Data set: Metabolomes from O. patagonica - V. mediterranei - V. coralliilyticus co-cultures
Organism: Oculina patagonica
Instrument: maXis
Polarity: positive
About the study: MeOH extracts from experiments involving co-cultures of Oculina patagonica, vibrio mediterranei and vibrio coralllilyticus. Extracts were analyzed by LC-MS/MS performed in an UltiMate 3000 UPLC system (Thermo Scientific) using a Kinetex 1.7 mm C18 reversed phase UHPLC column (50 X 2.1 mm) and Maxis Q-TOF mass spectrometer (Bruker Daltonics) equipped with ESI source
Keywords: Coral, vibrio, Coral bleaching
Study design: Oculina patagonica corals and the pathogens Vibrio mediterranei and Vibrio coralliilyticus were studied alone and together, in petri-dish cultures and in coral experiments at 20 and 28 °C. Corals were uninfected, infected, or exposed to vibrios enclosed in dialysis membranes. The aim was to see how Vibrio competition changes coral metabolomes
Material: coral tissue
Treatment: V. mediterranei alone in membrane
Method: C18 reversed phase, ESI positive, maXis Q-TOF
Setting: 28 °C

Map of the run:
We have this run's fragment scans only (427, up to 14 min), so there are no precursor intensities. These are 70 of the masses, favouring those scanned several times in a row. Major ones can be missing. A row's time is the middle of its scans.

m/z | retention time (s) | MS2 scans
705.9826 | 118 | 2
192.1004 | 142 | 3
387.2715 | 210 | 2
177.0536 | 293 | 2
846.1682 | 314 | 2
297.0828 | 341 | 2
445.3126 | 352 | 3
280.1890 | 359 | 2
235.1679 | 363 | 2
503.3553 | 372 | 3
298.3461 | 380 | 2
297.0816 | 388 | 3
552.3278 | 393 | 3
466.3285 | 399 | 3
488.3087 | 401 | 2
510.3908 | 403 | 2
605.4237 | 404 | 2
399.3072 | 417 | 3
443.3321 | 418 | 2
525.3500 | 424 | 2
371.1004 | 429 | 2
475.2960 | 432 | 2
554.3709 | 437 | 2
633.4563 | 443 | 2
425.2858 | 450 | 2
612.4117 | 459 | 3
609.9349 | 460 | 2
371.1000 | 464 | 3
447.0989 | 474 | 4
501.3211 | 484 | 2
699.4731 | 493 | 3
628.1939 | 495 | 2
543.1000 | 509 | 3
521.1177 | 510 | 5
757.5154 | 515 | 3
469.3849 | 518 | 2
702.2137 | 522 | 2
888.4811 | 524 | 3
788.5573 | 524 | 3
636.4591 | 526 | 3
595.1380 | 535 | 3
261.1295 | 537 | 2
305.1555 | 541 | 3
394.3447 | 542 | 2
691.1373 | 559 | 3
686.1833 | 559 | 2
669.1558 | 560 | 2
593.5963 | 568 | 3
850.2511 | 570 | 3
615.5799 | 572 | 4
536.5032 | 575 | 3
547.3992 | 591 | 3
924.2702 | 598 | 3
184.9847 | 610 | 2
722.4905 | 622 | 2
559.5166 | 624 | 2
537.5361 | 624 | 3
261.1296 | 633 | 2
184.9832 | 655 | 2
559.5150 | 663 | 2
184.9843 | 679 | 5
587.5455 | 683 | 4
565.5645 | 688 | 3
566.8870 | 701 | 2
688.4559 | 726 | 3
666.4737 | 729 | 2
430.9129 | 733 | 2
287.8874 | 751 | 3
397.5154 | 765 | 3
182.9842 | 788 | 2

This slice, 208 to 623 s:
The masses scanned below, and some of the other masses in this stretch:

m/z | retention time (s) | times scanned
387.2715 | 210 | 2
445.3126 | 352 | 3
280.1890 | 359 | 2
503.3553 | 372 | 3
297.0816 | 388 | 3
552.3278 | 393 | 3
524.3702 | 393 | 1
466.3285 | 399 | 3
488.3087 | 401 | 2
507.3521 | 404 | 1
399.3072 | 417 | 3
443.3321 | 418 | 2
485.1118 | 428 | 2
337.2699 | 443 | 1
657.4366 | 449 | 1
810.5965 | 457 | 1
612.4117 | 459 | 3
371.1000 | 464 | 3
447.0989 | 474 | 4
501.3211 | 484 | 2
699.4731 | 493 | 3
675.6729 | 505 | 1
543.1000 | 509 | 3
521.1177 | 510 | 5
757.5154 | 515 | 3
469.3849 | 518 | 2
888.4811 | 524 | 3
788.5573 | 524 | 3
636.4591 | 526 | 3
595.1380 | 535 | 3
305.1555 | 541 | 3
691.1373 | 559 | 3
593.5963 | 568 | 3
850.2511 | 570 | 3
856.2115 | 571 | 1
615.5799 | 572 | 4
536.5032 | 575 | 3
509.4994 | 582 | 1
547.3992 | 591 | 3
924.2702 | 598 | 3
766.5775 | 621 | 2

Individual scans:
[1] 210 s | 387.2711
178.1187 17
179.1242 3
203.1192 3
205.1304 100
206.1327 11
Ion formula C20H36N4NaO2+; adduct and structure open.
Fragment ions:
  205.1304 C10H18N2NaO+

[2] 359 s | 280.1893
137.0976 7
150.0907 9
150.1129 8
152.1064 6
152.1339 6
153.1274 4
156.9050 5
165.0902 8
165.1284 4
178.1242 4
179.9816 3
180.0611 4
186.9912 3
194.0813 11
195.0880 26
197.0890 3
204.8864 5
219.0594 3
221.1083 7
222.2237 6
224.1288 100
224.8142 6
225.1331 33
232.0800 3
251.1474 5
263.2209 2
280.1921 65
C16H26NO3+; most likely C16H25NO3 as [M+H]+. No structure assigned.
Fragment ions:
  137.0976 C9H13O+
  150.0907 C9H12NO+
  150.1129 C6H16NO3+
  152.1064 C9H14NO+
  165.0902 C10H13O2+
  194.0813 C10H12NO3+ (C6H14 lost)
  224.1288 C12H18NO3+ (C4H8 lost)
  280.1921 precursor

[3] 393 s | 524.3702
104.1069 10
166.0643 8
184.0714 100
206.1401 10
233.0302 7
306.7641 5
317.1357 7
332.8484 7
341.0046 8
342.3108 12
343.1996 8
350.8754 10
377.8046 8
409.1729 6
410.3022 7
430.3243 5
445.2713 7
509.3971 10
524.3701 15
Ion formula C26H55NO7P+; adduct and structure open.

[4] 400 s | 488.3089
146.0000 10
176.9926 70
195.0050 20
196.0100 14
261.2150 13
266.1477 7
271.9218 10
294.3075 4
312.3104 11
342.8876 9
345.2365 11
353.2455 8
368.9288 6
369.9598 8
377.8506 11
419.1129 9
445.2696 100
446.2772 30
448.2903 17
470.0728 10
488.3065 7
Probably LPE O-18:1, C23H48NO6P, as [M+Na]+.
Fragment ions:
  146.0000 C4H5NO3P+
  176.9926 C3H7NaO5P+
  445.2696 C21H43NaO6P+ (C2H5N lost)
  488.3065 precursor

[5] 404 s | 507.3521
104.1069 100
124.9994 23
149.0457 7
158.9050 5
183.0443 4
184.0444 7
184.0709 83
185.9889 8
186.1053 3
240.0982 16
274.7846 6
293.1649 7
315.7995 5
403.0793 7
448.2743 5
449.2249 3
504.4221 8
Best ion formula, uncertain: C25H52N2O6P+. Another ion of the same compound would help confirm this.
Fragment ions:
  104.1069 C5H14NO+
  240.0982 C8H19NO5P+
  293.1649 C12H26N2O4P+

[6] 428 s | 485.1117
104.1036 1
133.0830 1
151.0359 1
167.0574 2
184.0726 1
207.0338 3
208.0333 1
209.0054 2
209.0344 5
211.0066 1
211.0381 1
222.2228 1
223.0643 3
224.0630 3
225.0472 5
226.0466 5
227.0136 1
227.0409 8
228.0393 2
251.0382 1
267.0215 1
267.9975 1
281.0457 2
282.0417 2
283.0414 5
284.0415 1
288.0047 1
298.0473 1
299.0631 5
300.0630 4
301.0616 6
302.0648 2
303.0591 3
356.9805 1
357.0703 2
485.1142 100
Reads as siloxane background ion.

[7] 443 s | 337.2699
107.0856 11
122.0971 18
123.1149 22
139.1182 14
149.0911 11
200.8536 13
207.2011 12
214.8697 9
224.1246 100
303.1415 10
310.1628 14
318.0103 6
By mass alone: 149.0911 C5H13N2O3+, 122.0971 C8H12N+, 107.0856 C8H11+.

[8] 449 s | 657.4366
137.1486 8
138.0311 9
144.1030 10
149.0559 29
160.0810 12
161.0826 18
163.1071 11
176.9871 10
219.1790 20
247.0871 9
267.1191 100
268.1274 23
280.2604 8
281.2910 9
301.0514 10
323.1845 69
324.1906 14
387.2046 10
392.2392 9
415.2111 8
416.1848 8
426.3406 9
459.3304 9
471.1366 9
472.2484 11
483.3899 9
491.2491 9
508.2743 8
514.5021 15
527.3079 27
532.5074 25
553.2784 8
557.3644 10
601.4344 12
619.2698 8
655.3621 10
By mass alone: 163.1071 C6H15N2O3+, 144.1030 C7H14NO2+.

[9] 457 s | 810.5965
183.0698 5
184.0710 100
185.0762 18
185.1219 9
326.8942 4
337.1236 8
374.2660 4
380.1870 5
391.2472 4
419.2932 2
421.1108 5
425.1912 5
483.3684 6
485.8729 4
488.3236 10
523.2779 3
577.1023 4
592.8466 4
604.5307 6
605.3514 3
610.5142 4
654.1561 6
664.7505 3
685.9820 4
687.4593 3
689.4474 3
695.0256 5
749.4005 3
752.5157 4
Best ion formula, uncertain: C46H85NO8P+.

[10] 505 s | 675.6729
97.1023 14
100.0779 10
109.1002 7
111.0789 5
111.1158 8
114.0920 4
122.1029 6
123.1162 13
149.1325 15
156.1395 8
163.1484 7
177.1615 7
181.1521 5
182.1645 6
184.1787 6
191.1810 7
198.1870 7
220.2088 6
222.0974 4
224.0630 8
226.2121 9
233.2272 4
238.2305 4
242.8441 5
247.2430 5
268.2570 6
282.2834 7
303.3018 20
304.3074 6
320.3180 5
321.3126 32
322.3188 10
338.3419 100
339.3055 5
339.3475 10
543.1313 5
A weak lead: FA 22:1 amide, C22H43NO, [2M+H]+. Another ion of the same compound would help confirm this.
Fragment ions:
  97.1023 C7H13+
  109.1002 C8H13+
  111.1158 C8H15+
  123.1162 C9H15+
  149.1325 C11H17+
  156.1395 C9H18NO+
  163.1484 C12H19+
  191.1810 C14H23+
  198.1870 C12H24NO+
  247.2430 C18H31+
  303.3018 C17H39N2O2+
  338.3419 C22H44NO+
  339.3055 C25H39+

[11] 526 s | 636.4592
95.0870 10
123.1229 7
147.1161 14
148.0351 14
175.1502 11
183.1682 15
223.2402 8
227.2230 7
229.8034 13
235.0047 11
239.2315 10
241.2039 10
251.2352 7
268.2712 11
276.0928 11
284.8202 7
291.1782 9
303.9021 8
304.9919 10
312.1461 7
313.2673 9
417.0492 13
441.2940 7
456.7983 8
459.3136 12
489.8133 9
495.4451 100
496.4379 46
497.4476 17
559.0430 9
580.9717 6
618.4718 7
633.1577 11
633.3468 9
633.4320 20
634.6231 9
Level 3: PE 28:0 | C33H66NO8P | [M+H]+. Only the total of carbons and double bonds is known.
Fragment ions:
  147.1161 C11H15+
  251.2352 C17H31O+
  495.4451 C31H59O4+
  496.4379 C30H58NO4+

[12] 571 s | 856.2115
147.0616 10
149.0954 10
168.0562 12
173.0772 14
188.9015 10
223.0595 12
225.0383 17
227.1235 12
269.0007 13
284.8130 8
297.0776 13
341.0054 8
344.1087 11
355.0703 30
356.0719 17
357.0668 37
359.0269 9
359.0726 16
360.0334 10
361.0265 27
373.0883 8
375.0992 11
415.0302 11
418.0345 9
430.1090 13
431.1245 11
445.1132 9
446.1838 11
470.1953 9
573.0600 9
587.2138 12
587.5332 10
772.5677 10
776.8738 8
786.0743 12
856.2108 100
Best ion formula, uncertain: C42H40NaO18+. What was isolated is the M+1 isotope of that ion.

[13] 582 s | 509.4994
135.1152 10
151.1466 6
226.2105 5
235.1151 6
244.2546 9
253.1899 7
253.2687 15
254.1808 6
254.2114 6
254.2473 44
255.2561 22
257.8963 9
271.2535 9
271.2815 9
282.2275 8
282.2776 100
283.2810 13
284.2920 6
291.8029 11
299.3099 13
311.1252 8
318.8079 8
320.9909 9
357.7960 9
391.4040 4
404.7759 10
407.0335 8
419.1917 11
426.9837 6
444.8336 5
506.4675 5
[M+H]+ of C32H64N2O2; a weak lead is N-[2-(tetradecanoylamino)ethyl]hexadecanamide, CCCCCCCCCCCCCCCC(=O)NCCNC(=O)CCCCCCCCCCCCC or something close to it. This scan alone may not settle the call.
Fragment ions:
  254.2114 C15H28NO2+
  254.2473 C16H32NO+
  282.2776 C18H36NO+
  391.4040 C26H51N2+

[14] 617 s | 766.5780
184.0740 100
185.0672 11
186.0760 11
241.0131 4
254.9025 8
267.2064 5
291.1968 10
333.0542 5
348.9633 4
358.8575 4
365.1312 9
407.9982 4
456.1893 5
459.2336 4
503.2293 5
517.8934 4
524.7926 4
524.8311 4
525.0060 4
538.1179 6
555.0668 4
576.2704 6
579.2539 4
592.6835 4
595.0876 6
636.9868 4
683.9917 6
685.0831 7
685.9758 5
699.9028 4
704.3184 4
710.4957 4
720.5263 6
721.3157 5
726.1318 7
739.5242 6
ether phosphatidylcholine; PC O-36:5; C44H80NO7P; [M+H]+.
Fragment ions:
  184.0740 C5H15NO4P+
  267.2064 C13H32O3P+
  291.1968 C18H27O3+

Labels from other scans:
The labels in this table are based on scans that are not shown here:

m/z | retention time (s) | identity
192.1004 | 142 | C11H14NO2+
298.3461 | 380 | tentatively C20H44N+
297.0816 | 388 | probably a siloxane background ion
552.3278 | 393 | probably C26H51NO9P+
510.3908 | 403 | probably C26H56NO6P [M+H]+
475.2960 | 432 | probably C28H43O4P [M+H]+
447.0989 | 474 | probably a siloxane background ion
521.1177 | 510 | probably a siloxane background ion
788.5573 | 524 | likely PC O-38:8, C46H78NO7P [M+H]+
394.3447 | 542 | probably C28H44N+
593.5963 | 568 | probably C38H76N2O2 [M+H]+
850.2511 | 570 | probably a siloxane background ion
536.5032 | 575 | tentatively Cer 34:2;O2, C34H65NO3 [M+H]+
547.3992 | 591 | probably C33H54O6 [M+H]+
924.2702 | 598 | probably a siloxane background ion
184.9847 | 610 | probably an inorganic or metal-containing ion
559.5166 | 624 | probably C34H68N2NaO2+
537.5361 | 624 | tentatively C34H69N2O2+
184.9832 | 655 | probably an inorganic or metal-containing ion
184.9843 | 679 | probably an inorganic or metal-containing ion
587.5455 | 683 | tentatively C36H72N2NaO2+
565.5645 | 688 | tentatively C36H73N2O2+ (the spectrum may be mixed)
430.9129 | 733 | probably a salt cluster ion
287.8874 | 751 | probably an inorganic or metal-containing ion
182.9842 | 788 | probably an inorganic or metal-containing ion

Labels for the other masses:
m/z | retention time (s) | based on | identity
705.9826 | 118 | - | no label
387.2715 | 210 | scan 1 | C20H36N4NaO2+
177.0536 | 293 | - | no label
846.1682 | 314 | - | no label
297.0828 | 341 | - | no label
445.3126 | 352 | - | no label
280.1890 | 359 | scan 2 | probably C16H25NO3 [M+H]+
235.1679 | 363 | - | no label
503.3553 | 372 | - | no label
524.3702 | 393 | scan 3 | probably C26H55NO7P+
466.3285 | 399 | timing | probably [M+H]+ of the molecule that gives 488.3087 (likely LPE O-18:1)
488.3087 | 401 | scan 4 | likely LPE O-18:1, C23H48NO6P [M+Na]+
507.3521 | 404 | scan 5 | tentatively C25H52N2O6P+
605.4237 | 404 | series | likely a PEG-type polymer or detergent, in a series with steps of C2H4O
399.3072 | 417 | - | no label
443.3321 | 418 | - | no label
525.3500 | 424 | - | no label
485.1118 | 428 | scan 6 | probably a siloxane background ion
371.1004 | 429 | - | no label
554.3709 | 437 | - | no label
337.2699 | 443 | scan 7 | no label
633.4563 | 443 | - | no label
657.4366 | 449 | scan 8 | no label
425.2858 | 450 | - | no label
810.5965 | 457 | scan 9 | tentatively C46H85NO8P+
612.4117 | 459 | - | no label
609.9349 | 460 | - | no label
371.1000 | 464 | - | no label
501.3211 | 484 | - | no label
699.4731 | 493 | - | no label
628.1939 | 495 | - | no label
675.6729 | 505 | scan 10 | tentatively FA 22:1 amide, C22H43NO [2M+H]+, usually a lab contaminant
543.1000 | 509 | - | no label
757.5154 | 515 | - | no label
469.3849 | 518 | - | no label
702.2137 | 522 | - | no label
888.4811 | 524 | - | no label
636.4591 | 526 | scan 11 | PE 28:0, C33H66NO8P [M+H]+
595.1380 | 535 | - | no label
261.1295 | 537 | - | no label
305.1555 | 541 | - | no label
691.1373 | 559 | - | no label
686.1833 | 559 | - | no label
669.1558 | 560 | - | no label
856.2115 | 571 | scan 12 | perhaps an isotope peak of C42H40NaO18+
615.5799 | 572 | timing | probably [M+Na]+ of the molecule that gives 593.5963 (C38H76N2O2)
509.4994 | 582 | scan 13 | tentatively N-[2-(tetradecanoylamino)ethyl]hexadecanamide or an isomer, C32H64N2O2 [M+H]+, usually a lab contaminant
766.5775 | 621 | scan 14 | PC O-36:5, C44H80NO7P [M+H]+
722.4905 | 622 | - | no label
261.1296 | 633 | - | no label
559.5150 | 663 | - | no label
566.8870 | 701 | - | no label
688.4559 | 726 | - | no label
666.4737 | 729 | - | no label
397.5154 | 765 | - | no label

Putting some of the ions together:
- At 401 s, 2 masses probably come from one molecule, likely LPE O-18:1 (C23H48NO6P): 488.3087 [M+Na]+ and 466.3285 [M+H]+.
- At 568 s, 2 masses probably come from one molecule, C38H76N2O2: 593.5963 [M+H]+ and 615.5799 [M+Na]+.